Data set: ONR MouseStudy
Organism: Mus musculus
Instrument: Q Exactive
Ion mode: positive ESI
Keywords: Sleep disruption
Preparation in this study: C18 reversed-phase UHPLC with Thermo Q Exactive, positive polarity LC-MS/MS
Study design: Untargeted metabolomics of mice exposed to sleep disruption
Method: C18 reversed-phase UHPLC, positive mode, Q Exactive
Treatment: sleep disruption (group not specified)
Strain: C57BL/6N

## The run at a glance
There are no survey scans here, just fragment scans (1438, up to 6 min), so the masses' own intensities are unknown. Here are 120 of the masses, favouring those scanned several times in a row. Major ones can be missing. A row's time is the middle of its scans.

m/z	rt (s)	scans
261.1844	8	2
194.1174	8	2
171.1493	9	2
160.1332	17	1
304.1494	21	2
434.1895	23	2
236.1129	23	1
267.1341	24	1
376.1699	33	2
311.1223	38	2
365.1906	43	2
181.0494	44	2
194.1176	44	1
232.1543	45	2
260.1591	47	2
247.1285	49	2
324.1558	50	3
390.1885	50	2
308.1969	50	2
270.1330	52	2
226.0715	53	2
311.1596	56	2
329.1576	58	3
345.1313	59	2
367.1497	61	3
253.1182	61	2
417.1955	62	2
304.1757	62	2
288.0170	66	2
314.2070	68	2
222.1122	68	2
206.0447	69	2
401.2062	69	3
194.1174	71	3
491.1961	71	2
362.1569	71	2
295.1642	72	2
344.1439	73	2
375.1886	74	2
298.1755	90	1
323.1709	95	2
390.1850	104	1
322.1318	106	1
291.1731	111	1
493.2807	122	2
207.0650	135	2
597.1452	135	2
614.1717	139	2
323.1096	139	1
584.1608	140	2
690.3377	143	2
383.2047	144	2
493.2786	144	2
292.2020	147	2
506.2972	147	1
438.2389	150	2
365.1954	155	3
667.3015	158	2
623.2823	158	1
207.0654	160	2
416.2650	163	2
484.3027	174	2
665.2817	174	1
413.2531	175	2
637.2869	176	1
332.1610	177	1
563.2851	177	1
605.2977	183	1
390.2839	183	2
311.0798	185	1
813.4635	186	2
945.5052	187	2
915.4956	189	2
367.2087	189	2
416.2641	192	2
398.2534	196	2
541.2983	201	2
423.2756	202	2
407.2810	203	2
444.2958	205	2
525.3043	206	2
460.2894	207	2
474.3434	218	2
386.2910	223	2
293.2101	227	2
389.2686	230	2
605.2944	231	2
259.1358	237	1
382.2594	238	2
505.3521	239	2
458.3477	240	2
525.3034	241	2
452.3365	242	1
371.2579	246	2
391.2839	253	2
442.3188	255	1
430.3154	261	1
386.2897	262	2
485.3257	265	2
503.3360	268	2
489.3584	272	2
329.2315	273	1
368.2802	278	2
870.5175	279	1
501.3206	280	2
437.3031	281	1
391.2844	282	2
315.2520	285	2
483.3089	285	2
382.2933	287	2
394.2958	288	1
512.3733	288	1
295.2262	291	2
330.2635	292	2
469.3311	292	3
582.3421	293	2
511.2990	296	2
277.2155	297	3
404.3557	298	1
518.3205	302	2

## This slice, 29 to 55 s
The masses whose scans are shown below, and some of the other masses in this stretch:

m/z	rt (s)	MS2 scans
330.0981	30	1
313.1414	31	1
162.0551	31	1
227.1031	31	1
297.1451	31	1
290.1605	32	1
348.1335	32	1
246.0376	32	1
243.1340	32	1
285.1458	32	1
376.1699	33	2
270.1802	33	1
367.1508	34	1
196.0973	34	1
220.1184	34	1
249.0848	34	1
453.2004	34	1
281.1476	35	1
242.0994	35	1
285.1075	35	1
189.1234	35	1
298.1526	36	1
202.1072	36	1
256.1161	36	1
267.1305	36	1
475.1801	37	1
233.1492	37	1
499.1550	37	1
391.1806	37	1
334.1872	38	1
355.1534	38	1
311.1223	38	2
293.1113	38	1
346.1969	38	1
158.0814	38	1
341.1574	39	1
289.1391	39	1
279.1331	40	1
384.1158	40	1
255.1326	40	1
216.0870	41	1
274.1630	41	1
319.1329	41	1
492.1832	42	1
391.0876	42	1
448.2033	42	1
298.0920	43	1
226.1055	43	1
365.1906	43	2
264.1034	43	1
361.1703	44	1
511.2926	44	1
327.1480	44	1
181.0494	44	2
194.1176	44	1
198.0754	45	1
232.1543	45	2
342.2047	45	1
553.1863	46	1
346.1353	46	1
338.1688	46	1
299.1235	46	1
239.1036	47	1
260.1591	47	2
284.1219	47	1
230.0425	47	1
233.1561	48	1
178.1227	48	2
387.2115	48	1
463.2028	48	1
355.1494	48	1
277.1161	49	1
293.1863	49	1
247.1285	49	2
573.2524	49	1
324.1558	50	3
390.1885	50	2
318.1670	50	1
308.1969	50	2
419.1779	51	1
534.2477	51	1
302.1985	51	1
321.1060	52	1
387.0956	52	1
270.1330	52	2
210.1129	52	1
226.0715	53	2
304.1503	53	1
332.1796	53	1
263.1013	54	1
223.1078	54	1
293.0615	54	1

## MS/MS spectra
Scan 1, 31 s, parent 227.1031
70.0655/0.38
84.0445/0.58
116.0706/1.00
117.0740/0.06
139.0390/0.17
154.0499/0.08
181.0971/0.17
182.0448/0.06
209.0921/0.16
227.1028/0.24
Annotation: Putatively PyroGlu-Pro (C10H14N2O4, [M+H]+): O=C1CCC(C(=O)N2CCCC2C(=O)O)N1.
Peak assignments: 70.0655 = C4H8N+ pyrrolinium (proline/pyrrolidine immonium); 84.0445 = C4H6NO+ (*C1CCC(=O)N1); 116.0706 = C5H10NO2+ (C5H5NO2 lost); 139.0390 = C7H7O3+ (C3H8N2O lost); 154.0499 = C7H8NO3+ (C3H7NO lost); 181.0971 = C9H13N2O2+ (CH2O2 lost); 182.0448 = C8H8NO4+ (C2H7N lost); 209.0921 = C10H13N2O3+ (H2O lost); 227.1028 = C10H15N2O4+ (precursor)

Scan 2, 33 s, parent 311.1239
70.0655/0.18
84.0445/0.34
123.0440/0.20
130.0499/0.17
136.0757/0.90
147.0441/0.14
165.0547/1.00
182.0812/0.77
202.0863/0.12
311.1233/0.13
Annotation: Level 3: C14H18N2O6 | [M+H]+ | Glutamyltyrosine or isomer | NC(CCC(O)=NC(Cc1ccc(O)cc1)C(=O)O)C(=O)O Alternative with the same formula: alpha-Glutamyl-Tyrosine (NC(CCC(=O)O)C(=O)NC(Cc1ccc(O)cc1)C(=O)O).
Peak assignments: 84.0445 = C4H6NO+; 123.0440 = C7H7O2+ (C7H12N2O4 lost); 130.0499 = C5H8NO3+ (C9H11NO3 lost); 136.0757 = C8H10NO+ (C6H9NO5 lost); 147.0441 = C9H7O2+ (C5H12N2O4 lost); 165.0547 = C9H9O3+ (C5H10N2O3 lost); 182.0812 = C9H12NO3+ (C5H7NO3 lost); 202.0863 = C12H12NO2+ (C2H7NO4 lost); 311.1233 = C14H19N2O6+ (precursor)

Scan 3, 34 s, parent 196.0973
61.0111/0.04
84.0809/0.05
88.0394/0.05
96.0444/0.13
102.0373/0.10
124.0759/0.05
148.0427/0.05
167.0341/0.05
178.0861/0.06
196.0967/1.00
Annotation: Composition C10H14NO3+; not identified further.
Peak assignments: 84.0809 = C5H10N+ (C5H4O3 lost); 88.0394 = C3H6NO2+ (C7H8O lost); 96.0444 = C5H6NO+ (C5H8O2 lost); 124.0759 = C7H10NO+ (C3H4O2 lost); 178.0861 = C10H12NO2+ (H2O lost); 196.0967 = C10H14NO3+ (precursor)

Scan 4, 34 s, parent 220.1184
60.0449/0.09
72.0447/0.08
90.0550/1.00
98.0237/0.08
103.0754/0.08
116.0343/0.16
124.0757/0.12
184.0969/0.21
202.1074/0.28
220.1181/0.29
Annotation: [M+H]+, C9H17NO5, CC(C)(CO)C(O)C(=O)NCCC(=O)O, pantothenic acid [level 2].
Peak assignments: 72.0447 = C3H6NO+ (C6H12O4 lost); 90.0550 = C3H8NO2+ (C6H10O3 lost); 98.0237 = C4H4NO2+; 103.0754 = C5H11O2+ (*C(O)C(C)(C)CO); 116.0343 = C4H6NO3+ (*C(=O)NCCC(=O)O); 124.0757 = C7H10NO+; 184.0969 = C9H14NO3+ (2 H2O lost); 202.1074 = C9H16NO4+ (H2O lost); 220.1181 = C9H18NO5+ (precursor)

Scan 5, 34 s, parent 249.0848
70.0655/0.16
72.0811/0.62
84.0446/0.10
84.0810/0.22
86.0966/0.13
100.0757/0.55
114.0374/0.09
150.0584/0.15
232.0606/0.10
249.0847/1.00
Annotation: Comes out with scan 1, and together they fit one molecule, C10H14N2O4, as [M+H]+ there and [M+Na]+ here. So this ion is probably C10H14N2NaO4+.
Peak assignments: 70.0655 = C4H8N+ (C6H6NNaO4 lost); 72.0811 = C4H10N+ (C6H4NNaO4 lost); 84.0446 = C4H6NO+ (C6H8NNaO3 lost); 84.0810 = C5H10N+ (C5H4NNaO4 lost); 86.0966 = C5H12N+ (C5H2NNaO4 lost); 100.0757 = C5H10NO+ (C5H4NNaO3 lost); 249.0847 = C10H14N2NaO4+ (precursor)

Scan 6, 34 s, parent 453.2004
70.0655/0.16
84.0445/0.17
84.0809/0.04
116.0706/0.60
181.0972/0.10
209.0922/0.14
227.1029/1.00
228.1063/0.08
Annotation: Comes out with scan 1, and together they fit one molecule, C10H14N2O4, as [M+H]+ there and [2M+H]+ here. That would make the ion C20H29N4O8+.
Peak assignments: 70.0655 = C4H8N+; 84.0445 = C4H6NO+; 116.0706 = C5H10NO2+; 181.0972 = C9H13N2O2+; 209.0922 = C10H13N2O3+; 227.1029 = C10H15N2O4+

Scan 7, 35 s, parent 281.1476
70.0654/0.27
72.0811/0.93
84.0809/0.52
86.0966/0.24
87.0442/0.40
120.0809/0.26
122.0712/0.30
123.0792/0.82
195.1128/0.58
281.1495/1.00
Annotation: Tentative composition C14H21N2O4+. This scan alone may not settle the call.
Possible structures for C14H20N2O4 [M+H]+ (probability): 13% Val-Tyr, CC(C)C(N)C(=O)NC(Cc1ccc(O)cc1)C(=O)O; 87% something else
Peak assignments: 70.0654 = C4H8N+; 72.0811 = C4H10N+; 84.0809 = C5H10N+ (C9H11NO4 lost); 86.0966 = C5H12N+ (C9H9NO4 lost); 87.0442 = C4H7O2+ (C10H14N2O2 lost); 120.0809 = C8H10N+ (C6H11NO4 lost); 195.1128 = C10H15N2O2+ (C4H6O2 lost); 281.1495 = C14H21N2O4+ (precursor)

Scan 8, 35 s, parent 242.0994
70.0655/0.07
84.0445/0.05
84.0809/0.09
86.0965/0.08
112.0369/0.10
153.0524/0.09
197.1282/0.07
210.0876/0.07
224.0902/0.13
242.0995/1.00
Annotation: Appears at about the same time as scan 4, and the two masses fit one molecule, C9H17NO5, as [M+H]+ there and [M+Na]+ here. The ion is then C9H17NNaO5+.
Possible structures for C9H17NO5 [M+Na]+ (probability): 28% pantothenic acid, CC(C)(CO)C(O)C(=O)NCCC(=O)O; 72% something else
Peak assignments: 70.0655 = C4H8N+ (C5H9NaO5 lost); 84.0445 = C4H6NO+ (C5H11NaO4 lost); 84.0809 = C5H10N+ (C4H7NaO5 lost); 86.0965 = C5H12N+ (C4H5NaO5 lost); 112.0369 = C3H7NNaO2+ (C6H10O3 lost); 153.0524 = C6H10NaO3+ (C3H7NO2 lost); 224.0902 = C9H15NNaO4+ (H2O lost); 242.0995 = C9H17NNaO5+ (precursor)

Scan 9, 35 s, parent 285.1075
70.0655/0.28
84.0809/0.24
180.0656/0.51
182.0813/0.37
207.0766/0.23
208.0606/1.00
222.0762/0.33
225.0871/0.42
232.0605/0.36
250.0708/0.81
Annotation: Composition C12H17N2O6+; not identified further.
Peak assignments: 70.0655 = C4H8N+; 84.0809 = C5H10N+; 180.0656 = C9H10NO3+ (C3H7NO3 lost); 182.0813 = C9H12NO3+ (C3H5NO3 lost); 207.0766 = C10H11N2O3+ (C2H6O3 lost); 208.0606 = C10H10NO4+ (C2H7NO2 lost); 222.0762 = C11H12NO4+ (CH5NO2 lost); 225.0871 = C10H13N2O4+ (C2H4O2 lost); 232.0605 = C12H10NO4+ (2 H2O + NH3 lost); 250.0708 = C12H12NO5+ (H2O + NH3 lost)

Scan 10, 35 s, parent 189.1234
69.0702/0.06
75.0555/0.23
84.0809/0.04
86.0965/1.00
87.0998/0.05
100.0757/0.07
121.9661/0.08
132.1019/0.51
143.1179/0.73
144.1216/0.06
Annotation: Likely formula C8H16N2O3 ([M+H]+, ion C8H17N2O3+). Class: Carboxylic acids and derivatives.
Possible structures for C8H16N2O3 [M+H]+ (probability): 15% Gly-Ile, CCC(C)C(NC(=O)CN)C(=O)O; 12% Gly-Leu, CC(C)CC(NC(=O)CN)C(=O)O; 73% something else
Peak assignments: 69.0702 = C5H9+ (C3H8N2O3 lost); 75.0555 = C2H7N2O+ (C6H10O2 lost); 86.0965 = C5H12N+ (C3H5NO3 lost); 100.0757 = C5H10NO+ (C3H7NO2 lost); 132.1019 = C6H14NO2+ (C2H3NO lost); 143.1179 = C7H15N2O+ (CH2O2 lost)

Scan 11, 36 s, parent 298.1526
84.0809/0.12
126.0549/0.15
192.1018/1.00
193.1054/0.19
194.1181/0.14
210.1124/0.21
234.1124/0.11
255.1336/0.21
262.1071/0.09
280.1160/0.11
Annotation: Tentative composition C15H21N3NaO2+. This ion alone may not settle the call.
Peak assignments: 84.0809 = C5H10N+; 126.0549 = C6H8NO2+ (C9H13N2Na lost); 192.1018 = C11H14NO2+ (C4H7N2Na lost); 194.1181 = C11H16NO2+ (C4H5N2Na lost); 210.1124 = C12H15N2Na+•; 255.1336 = C13H18N3NaO+•

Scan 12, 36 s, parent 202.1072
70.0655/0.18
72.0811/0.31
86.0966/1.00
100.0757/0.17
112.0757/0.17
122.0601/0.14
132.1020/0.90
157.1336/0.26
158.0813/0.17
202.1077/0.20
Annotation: Composition C9H16NO4+; not identified further.
Peak assignments: 70.0655 = C4H8N+ (C5H8O4 lost); 72.0811 = C4H10N+ (C5H6O4 lost); 86.0966 = C5H12N+ (C4H4O4 lost); 100.0757 = C5H10NO+ (C4H6O3 lost); 112.0757 = C6H10NO+ (C3H6O3 lost); 122.0601 = C7H8NO+; 132.1020 = C6H14NO2+ (C3H2O2 lost); 158.0813 = C7H12NO3+ (C2H4O lost); 202.1077 = C9H16NO4+ (precursor)

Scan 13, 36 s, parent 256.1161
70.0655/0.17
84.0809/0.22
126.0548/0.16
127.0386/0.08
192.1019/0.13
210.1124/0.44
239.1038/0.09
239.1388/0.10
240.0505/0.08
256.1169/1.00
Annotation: Tentative composition C12H18NO5+. This scan alone may not settle the call.
Peak assignments: 70.0655 = C4H8N+ (C8H10O5 lost); 84.0809 = C5H10N+ (C7H8O5 lost); 126.0548 = C6H8NO2+ (C6H10O3 lost); 127.0386 = C6H7O3+ (C6H11NO2 lost); 192.1019 = C11H14NO2+ (CH2O2 + H2O lost); 210.1124 = C11H16NO3+ (CH2O2 lost); 256.1169 = C12H18NO5+ (precursor)

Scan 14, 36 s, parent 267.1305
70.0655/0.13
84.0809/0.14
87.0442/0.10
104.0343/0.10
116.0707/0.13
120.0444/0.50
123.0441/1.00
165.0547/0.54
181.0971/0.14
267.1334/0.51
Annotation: Tentative composition C11H20N2NaO4+. This ion alone may not settle the call.
Peak assignments: 70.0655 = C4H8N+ (C7H12NNaO4 lost); 84.0809 = C5H10N+ (C6H10NNaO4 lost); 87.0442 = C4H7O2+ (C7H13N2NaO2 lost); 104.0343 = C3H6NO3+ (C8H14NNaO lost); 116.0707 = C5H10NO2+ (C6H10NNaO2 lost); 120.0444 = C7H6NO+; 123.0441 = C7H7O2+; 165.0547 = C9H9O3+; 181.0971 = C9H13N2O2+; 267.1334 = C11H20N2NaO4+ (precursor)

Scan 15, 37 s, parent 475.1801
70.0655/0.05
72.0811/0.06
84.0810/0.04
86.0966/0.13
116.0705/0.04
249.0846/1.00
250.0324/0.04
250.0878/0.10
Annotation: Tentative composition C20H28N4NaO8+. This ion alone may not settle the call.
Peak assignments: 70.0655 = C4H8N+; 72.0811 = C4H10N+; 84.0810 = C5H10N+; 86.0966 = C5H12N+; 116.0705 = C5H10NO2+

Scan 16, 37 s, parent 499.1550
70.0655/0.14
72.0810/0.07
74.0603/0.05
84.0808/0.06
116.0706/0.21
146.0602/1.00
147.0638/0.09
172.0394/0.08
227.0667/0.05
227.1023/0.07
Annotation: Small ions: 116.0706 C5H10NO2+, 84.0808 C5H10N+, 74.0603 C3H8NO+, 72.0810 C4H10N+, 70.0655 C4H8N+.

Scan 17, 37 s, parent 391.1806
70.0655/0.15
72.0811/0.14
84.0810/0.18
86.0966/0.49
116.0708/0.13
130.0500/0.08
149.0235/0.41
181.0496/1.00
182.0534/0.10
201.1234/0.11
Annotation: Likely formula C15H26N4O8 ([M+H]+, ion C15H27N4O8+). This scan alone may not settle the call.
Possible structures for C15H26N4O8 [M+H]+ (probability): 11% CC(C)C(NC(=O)C(CC(=O)O)NC(=O)CN)C(=O)NC(C(=O)O)C(C)O (in silico); 89% something else
Peak assignments: 70.0655 = C4H8N+; 72.0811 = C4H10N+; 84.0810 = C5H10N+; 86.0966 = C5H12N+; 116.0708 = C5H10NO2+; 130.0500 = C5H8NO3+; 149.0235 = C8H5O3+; 181.0496 = C9H9O4+; 201.1234 = C9H17N2O3+ (C6H10N2O5 lost)

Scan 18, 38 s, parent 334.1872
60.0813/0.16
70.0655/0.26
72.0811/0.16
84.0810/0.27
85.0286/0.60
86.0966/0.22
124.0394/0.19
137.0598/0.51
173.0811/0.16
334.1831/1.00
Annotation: Formula candidates: C15H28NO7+, score 0.18. Small ions: 86.0966 C5H12N+, 85.0286 C4H5O2+, 84.0810 C5H10N+, 72.0811 C4H10N+, 70.0655 C4H8N+, 60.0813 C3H10N+.

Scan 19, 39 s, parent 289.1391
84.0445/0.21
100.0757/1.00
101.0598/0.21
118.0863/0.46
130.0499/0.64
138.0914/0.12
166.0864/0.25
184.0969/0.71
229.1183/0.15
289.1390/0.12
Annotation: Likely formula C12H20N2O6 ([M+H]+, ion C12H21N2O6+).
Possible structures for C12H20N2O6 [M+H]+ (probability): 13% CC(=O)NC(CCC(=O)NC(C(=O)O)C(C)C)C(=O)O (in silico); 4% CCCC(NC(=O)CCC(NC(C)=O)C(=O)O)C(=O)O; 83% something else
Peak assignments: 84.0445 = C4H6NO+; 100.0757 = C5H10NO+ (C7H11NO5 lost); 101.0598 = C5H9O2+ (C7H12N2O4 lost); 118.0863 = C5H12NO2+ (C7H9NO4 lost); 130.0499 = C5H8NO3+ (C7H13NO3 lost); 138.0914 = C8H12NO+ (C4H9NO5 lost); 166.0864 = C9H12NO2+ (C3H9NO4 lost); 184.0969 = C9H14NO3+ (C3H7NO3 lost); 229.1183 = C10H17N2O4+ (C2H4O2 lost); 289.1390 = C12H21N2O6+ (precursor)

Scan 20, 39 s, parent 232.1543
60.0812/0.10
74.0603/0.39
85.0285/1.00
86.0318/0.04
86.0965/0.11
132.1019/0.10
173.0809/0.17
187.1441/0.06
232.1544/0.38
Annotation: CAR 4:0, C11H21NO4, [M+H]+; acylcarnitine by its class-specific fragments.
Peak assignments: 60.0812 = C3H10N+ (C8H12O4 lost); 74.0603 = C3H8NO+ (C8H14O3 lost); 85.0285 = C4H5O2+ (C7H17NO2 lost); 86.0965 = C5H12N+ (C6H10O4 lost); 132.1019 = C6H14NO2+ (C5H8O2 lost); 173.0809 = C8H13O4+ (C3H9N lost); 232.1544 = C11H22NO4+ (precursor)

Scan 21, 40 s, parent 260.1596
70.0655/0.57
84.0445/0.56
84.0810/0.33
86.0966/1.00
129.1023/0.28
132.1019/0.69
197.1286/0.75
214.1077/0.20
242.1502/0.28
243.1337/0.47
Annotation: Likely formula C11H21N3O4 ([M+H]+, ion C11H22N3O4+).
Possible structures for C11H21N3O4 [M+H]+ (probability): 10% Gln-Leu, CC(C)CC(NC(=O)C(N)CCC(N)=O)C(=O)O; 90% something else
Peak assignments: 70.0655 = C4H8N+ (C7H14N2O4 lost); 84.0445 = C4H6NO+ (C7H16N2O3 lost); 84.0810 = C5H10N+ (C6H12N2O4 lost); 86.0966 = C5H12N+ (C6H10N2O4 lost); 129.1023 = C6H13N2O+ (C5H9NO3 lost); 132.1019 = C6H14NO2+ (C5H8N2O2 lost); 197.1286 = C10H17N2O2+ (CH5NO2 lost); 214.1077 = C10H16NO4+ (CH6N2 lost); 242.1502 = C11H20N3O3+ (H2O lost); 243.1337 = C11H19N2O4+ (NH3 lost)

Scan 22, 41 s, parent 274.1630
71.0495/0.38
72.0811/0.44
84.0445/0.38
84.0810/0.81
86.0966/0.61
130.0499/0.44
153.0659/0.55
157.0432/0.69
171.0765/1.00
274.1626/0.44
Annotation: Tentative composition C13H24NO5+. This scan alone may not settle the call.
Peak assignments: 71.0495 = C4H7O+; 72.0811 = C4H10N+; 84.0445 = C4H6NO+ (C9H18O4 lost); 84.0810 = C5H10N+ (C8H14O5 lost); 86.0966 = C5H12N+ (C8H12O5 lost); 130.0499 = C5H8NO3+ (C8H16O2 lost); 274.1626 = C13H24NO5+ (precursor)

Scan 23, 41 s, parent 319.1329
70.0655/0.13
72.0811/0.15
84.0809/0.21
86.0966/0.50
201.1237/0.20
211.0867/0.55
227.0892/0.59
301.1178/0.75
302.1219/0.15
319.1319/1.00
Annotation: Small ions: 86.0966 C5H12N+, 84.0809 C5H10N+, 72.0811 C4H10N+, 70.0655 C4H8N+.

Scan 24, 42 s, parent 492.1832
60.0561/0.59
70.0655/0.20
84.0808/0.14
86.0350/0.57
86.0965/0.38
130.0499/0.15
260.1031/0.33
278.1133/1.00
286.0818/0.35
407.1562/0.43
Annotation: Formula candidates: C19H30N3O12+, score 0.09. Small ions: 130.0499 C5H8NO3+, 86.0965 C5H12N+, 84.0808 C5H10N+, 70.0655 C4H8N+.

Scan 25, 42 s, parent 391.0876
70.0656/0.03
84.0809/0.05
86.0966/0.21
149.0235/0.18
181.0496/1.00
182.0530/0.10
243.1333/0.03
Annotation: Formula candidates: C16H15N4O8+, score 0.19; C14H20N2O9P+, score 0.09. Small ions: 86.0966 C5H12N+.

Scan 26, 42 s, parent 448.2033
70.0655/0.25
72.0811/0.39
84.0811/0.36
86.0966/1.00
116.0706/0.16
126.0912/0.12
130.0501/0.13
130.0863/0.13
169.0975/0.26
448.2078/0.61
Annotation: Small ions: 130.0501 C5H8NO3+, 116.0706 C5H10NO2+, 86.0966 C5H12N+, 84.0811 C5H10N+, 72.0811 C4H10N+, 70.0655 C4H8N+.

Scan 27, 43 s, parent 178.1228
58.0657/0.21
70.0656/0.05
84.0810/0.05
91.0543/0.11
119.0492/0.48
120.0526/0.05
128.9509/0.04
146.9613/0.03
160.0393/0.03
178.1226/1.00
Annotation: Composition C11H16NO+; not identified further.
Possible structures for C11H16NO [M]+ (probability): 38% (2-formylphenyl)methyl-trimethylazanium, C[N+](C)(C)Cc1ccccc1C=O; 18% (3-formylphenyl)methyl-trimethylazanium, C[N+](C)(C)Cc1cccc(C=O)c1; 8% trimethyl(phenacyl)azanium, C[N+](C)(C)CC(=O)c1ccccc1; 5% (4-formylphenyl)methyl-trimethylazanium, C[N+](C)(C)Cc1ccc(C=O)cc1; 31% something else
Peak assignments: 58.0657 = C3H8N+ (C8H8O lost); 70.0656 = C4H8N+ (C7H8O lost); 84.0810 = C5H10N+ (C6H6O lost); 91.0543 = C7H7+ (C4H9NO lost); 119.0492 = C8H7O+ (C3H9N lost); 178.1226 = C11H16NO+ (precursor)

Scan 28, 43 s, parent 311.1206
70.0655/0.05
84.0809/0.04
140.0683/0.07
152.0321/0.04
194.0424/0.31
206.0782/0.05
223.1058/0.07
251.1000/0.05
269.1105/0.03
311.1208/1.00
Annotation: Comes out with scan 19, and together they fit one molecule, C12H20N2O6, as [M+H]+ there and [M+Na]+ here. The ion is then C12H20N2NaO6+.
Peak assignments: 70.0655 = C4H8N+; 84.0809 = C5H10N+; 140.0683 = C5H11NNaO2+ (C7H9NO4 lost); 152.0321 = C5H7NNaO3+ (C7H13NO3 lost); 194.0424 = C7H9NNaO4+ (C5H11NO2 lost); 206.0782 = C9H13NNaO3+ (C3H7NO3 lost); 223.1058 = C9H16N2NaO3+ (C3H4O3 lost); 251.1000 = C10H16N2NaO4+ (C2H4O2 lost); 269.1105 = C10H18N2NaO5+ (C2H2O lost); 311.1208 = C12H20N2NaO6+ (precursor)

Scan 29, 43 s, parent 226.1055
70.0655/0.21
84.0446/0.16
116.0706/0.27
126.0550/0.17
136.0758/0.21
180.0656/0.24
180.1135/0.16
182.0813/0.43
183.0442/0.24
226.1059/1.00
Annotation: Tentative composition C11H16NO4+. This scan alone may not settle the call.
Peak assignments: 70.0655 = C4H8N+ (C7H8O4 lost); 84.0446 = C4H6NO+ (C7H10O3 lost); 116.0706 = C5H10NO2+ (C6H6O2 lost); 126.0550 = C6H8NO2+ (C5H8O2 lost); 136.0758 = C8H10NO+ (C3H6O3 lost); 180.0656 = C9H10NO3+ (C2H6O lost); 182.0813 = C9H12NO3+ (C2H4O lost); 226.1059 = C11H16NO4+ (precursor)

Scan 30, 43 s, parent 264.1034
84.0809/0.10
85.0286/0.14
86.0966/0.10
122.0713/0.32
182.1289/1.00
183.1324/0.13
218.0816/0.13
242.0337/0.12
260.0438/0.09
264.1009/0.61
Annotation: Small ions: 86.0966 C5H12N+, 85.0286 C4H5O2+, 84.0809 C5H10N+.

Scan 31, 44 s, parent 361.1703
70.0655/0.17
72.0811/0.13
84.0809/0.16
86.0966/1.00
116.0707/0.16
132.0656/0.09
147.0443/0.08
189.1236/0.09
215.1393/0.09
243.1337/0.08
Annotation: Tentative composition C14H25N4O7+.
Peak assignments: 70.0655 = C4H8N+; 72.0811 = C4H10N+; 84.0809 = C5H10N+; 86.0966 = C5H12N+; 116.0707 = C5H10NO2+; 132.0656 = C5H10NO3+; 147.0443 = C9H7O2+; 189.1236 = C8H17N2O3+ (C6H8N2O4 lost); 215.1393 = C10H19N2O3+ (C4H6N2O4 lost); 243.1337 = C11H19N2O4+ (C3H6N2O3 lost)

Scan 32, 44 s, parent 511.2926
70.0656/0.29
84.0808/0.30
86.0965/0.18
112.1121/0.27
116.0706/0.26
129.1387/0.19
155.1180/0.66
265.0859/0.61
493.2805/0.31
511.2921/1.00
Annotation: Tentative composition C28H39N4O5+. This scan alone may not settle the call.
Peak assignments: 70.0656 = C4H8N+; 84.0808 = C5H10N+; 86.0965 = C5H12N+; 112.1121 = C7H14N+; 116.0706 = C5H10NO2+; 129.1387 = C7H17N2+; 155.1180 = C8H15N2O+; 265.0859 = C17H13O3+; 493.2805 = C28H37N4O4+ (H2O lost); 511.2921 = C28H39N4O5+ (precursor)

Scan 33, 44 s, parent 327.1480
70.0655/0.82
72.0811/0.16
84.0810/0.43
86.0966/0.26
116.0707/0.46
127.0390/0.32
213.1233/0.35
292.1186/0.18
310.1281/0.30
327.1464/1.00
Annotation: Small ions: 116.0707 C5H10NO2+, 86.0966 C5H12N+, 84.0810 C5H10N+, 72.0811 C4H10N+, 70.0655 C4H8N+.

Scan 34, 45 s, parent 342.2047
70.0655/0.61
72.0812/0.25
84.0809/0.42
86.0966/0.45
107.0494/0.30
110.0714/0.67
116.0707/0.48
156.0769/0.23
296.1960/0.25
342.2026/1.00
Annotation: Tentative composition C16H28N3O5+.
Peak assignments: 70.0655 = C4H8N+; 72.0812 = C4H10N+; 84.0809 = C5H10N+; 86.0966 = C5H12N+; 107.0494 = C7H7O+; 110.0714 = C5H8N3+; 116.0707 = C5H10NO2+; 156.0769 = C6H10N3O2+ (C10H18O3 lost); 296.1960 = C15H26N3O3+ (CH2O2 lost); 342.2026 = C16H28N3O5+ (precursor)

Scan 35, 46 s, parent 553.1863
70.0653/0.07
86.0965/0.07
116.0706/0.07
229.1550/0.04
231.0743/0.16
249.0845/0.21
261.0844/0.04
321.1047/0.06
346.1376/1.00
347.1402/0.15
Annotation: Formula candidates: C21H33N2O15+, score 0.18. Small ions: 116.0706 C5H10NO2+, 86.0965 C5H12N+, 70.0653 C4H8N+.

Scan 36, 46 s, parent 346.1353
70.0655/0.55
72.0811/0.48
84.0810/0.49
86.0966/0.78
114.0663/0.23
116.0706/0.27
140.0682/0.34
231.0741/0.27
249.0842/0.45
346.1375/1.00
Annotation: Small ions: 116.0706 C5H10NO2+, 86.0966 C5H12N+, 84.0810 C5H10N+, 72.0811 C4H10N+, 70.0655 C4H8N+.

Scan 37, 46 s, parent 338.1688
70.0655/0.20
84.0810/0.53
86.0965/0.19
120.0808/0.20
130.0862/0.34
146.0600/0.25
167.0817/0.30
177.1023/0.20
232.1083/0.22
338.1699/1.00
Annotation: Tentative composition C16H24N3O5+. This scan alone may not settle the call.
Peak assignments: 70.0655 = C4H8N+; 84.0810 = C5H10N+; 86.0965 = C5H12N+; 120.0808 = C8H10N+; 130.0862 = C6H12NO2+; 146.0600 = C9H8NO+ (C7H16N2O4 lost); 167.0817 = C8H11N2O2+ (C8H13NO3 lost); 177.1023 = C10H13N2O+ (C6H11NO4 lost); 232.1083 = C12H14N3O2+ (C4H10O3 lost); 338.1699 = C16H24N3O5+ (precursor)

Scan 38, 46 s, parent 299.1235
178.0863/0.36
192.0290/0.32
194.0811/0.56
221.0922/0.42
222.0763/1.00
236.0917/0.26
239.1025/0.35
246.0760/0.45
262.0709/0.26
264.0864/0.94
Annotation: Composition C13H19N2O6+; not identified further. This scan alone may not settle the call.
Peak assignments: 178.0863 = C10H12NO2+ (C3H7NO4 lost); 194.0811 = C10H12NO3+ (C3H7NO3 lost); 221.0922 = C11H13N2O3+ (C2H6O3 lost); 222.0763 = C11H12NO4+ (C2H7NO2 lost); 236.0917 = C12H14NO4+ (CH5NO2 lost); 239.1025 = C11H15N2O4+ (C2H4O2 lost); 246.0760 = C13H12NO4+ (2 H2O + NH3 lost); 264.0864 = C13H14NO5+ (H2O + NH3 lost)

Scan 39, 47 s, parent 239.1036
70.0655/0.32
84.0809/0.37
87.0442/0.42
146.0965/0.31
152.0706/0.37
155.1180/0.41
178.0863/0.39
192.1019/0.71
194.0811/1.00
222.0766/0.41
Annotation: Likely formula C11H14N2O4 ([M+H]+, ion C11H15N2O4+).
Peak assignments: 70.0655 = C4H8N+ (C7H7NO4 lost); 84.0809 = C5H10N+ (C6H5NO4 lost); 87.0442 = C4H7O2+ (C7H8N2O2 lost); 146.0965 = C10H12N+ (CH3NO4 lost); 152.0706 = C8H10NO2+ (C3H5NO2 lost); 155.1180 = C8H15N2O+ (C3O3 lost); 178.0863 = C10H12NO2+ (CH3NO2 lost); 194.0811 = C10H12NO3+ (CH3NO lost); 222.0766 = C11H12NO4+ (NH3 lost)

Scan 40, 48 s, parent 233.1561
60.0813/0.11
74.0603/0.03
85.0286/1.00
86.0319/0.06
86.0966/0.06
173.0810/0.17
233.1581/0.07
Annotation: Composition C11H22NO4+; not identified further. Class: Fatty Acyls. What was isolated is the M+1 isotope of that ion.

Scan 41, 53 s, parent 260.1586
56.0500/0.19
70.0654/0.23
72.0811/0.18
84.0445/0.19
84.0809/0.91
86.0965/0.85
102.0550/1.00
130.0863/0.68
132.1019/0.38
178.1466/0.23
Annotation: Likely formula C11H21N3O4 ([M+H]+, ion C11H22N3O4+). This scan alone may not settle the call.
Peak assignments: 56.0500 = C3H6N+; 70.0654 = C4H8N+ (C7H14N2O4 lost); 72.0811 = C4H10N+ (C7H12N2O4 lost); 84.0445 = C4H6NO+ (C7H16N2O3 lost); 84.0809 = C5H10N+ (C6H12N2O4 lost); 86.0965 = C5H12N+ (C6H10N2O4 lost); 102.0550 = C4H8NO2+ (C7H14N2O2 lost); 130.0863 = C6H12NO2+ (C5H10N2O2 lost); 132.1019 = C6H14NO2+ (C5H8N2O2 lost)

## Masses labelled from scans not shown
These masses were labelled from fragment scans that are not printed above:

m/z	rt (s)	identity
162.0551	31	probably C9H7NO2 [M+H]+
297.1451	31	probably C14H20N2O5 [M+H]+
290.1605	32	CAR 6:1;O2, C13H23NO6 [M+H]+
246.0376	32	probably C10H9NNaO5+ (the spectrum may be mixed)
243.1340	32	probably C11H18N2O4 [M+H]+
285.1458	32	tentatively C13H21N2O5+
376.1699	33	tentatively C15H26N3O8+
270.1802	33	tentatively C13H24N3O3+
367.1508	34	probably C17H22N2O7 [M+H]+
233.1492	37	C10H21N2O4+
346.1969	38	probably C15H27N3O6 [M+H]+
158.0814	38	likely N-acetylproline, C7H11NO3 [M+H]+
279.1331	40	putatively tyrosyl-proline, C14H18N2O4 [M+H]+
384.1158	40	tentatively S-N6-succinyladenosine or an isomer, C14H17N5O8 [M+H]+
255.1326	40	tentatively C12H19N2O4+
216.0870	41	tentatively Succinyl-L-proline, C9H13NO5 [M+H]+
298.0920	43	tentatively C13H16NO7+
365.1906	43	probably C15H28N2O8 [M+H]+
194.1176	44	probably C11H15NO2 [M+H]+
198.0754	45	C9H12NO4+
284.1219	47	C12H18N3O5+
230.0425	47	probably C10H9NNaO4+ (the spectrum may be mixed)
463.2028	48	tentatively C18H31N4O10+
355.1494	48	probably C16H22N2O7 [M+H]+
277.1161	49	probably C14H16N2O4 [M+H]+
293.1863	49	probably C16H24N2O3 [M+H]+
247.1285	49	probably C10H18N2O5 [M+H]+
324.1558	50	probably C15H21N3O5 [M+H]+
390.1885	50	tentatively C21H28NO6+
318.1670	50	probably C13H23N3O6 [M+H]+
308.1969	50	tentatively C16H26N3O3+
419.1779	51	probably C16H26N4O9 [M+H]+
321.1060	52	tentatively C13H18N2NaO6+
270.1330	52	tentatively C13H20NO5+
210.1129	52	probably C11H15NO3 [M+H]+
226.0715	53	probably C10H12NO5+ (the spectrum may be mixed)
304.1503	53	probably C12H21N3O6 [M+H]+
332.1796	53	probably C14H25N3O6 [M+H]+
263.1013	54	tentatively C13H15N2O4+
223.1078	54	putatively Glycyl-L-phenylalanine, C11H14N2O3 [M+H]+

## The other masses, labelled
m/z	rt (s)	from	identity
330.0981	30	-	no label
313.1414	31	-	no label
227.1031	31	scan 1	putatively PyroGlu-Pro, C10H14N2O4 [M+H]+
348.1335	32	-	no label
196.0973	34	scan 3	C10H14NO3+
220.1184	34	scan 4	putatively pantothenic acid, C9H17NO5 [M+H]+
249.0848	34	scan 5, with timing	probably [M+Na]+ of the molecule that gives 227.1031 (putatively PyroGlu-Pro)
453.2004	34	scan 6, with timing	probably [2M+H]+ of the molecule that gives 227.1031 (putatively PyroGlu-Pro)
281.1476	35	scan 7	tentatively C14H21N2O4+
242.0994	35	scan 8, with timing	probably [M+Na]+ of the molecule that gives 220.1184 (putatively pantothenic acid)
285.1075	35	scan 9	C12H17N2O6+
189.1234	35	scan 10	probably C8H16N2O3 [M+H]+
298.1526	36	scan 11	tentatively C15H21N3NaO2+
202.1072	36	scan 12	C9H16NO4+
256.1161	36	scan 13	tentatively C12H18NO5+
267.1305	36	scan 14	tentatively C11H20N2NaO4+
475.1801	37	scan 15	tentatively C20H28N4NaO8+
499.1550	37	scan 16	no label
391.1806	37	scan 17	probably C15H26N4O8 [M+H]+
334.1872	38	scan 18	no label
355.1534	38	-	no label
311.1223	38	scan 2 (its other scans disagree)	tentatively Glutamyltyrosine or an isomer, C14H18N2O6 [M+H]+
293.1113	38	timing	probably [M+H-H2O]+ of the molecule that gives 311.1223 (tentatively Glutamyltyrosine or an isomer)
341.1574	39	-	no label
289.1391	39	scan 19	probably C12H20N2O6 [M+H]+
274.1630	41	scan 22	tentatively C13H24NO5+
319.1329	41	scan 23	no label
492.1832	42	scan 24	no label
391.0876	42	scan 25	no label
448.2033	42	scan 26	no label
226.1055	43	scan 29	tentatively C11H16NO4+
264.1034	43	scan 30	no label
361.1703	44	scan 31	tentatively C14H25N4O7+
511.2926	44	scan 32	tentatively C28H39N4O5+
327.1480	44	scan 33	no label
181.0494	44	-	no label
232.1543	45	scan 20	CAR 4:0, C11H21NO4 [M+H]+
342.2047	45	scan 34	tentatively C16H28N3O5+
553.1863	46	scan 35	no label
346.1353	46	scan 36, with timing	probably [M+Na]+ of the molecule that gives 324.1558 (C15H21N3O5)
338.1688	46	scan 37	tentatively C16H24N3O5+
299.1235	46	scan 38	probably C13H19N2O6+
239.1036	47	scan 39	probably C11H14N2O4 [M+H]+
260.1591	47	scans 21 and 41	probably C11H21N3O4 [M+H]+
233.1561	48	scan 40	perhaps an isotope peak of C11H22NO4+
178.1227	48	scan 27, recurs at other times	C11H16NO+ (perhaps background, or a peak's tail)
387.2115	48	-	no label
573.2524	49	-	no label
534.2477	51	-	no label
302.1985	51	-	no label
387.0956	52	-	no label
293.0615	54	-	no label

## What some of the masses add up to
- At 31 s, 3 masses probably come from one molecule, putatively PyroGlu-Pro (C10H14N2O4): 227.1031 [M+H]+, 249.0848 [M+Na]+ and 453.2004 [2M+H]+.
- At 34 s, 2 masses probably come from one molecule, putatively pantothenic acid (C9H17NO5): 220.1184 [M+H]+ and 242.0994 [M+Na]+.
- At 38 s, 2 masses probably come from one molecule, tentatively Glutamyltyrosine or an isomer (C14H18N2O6): 311.1223 [M+H]+ and 293.1113 [M+H-H2O]+.
- At 50 s, 2 masses probably come from one molecule, C15H21N3O5: 324.1558 [M+H]+ and 346.1353 [M+Na]+.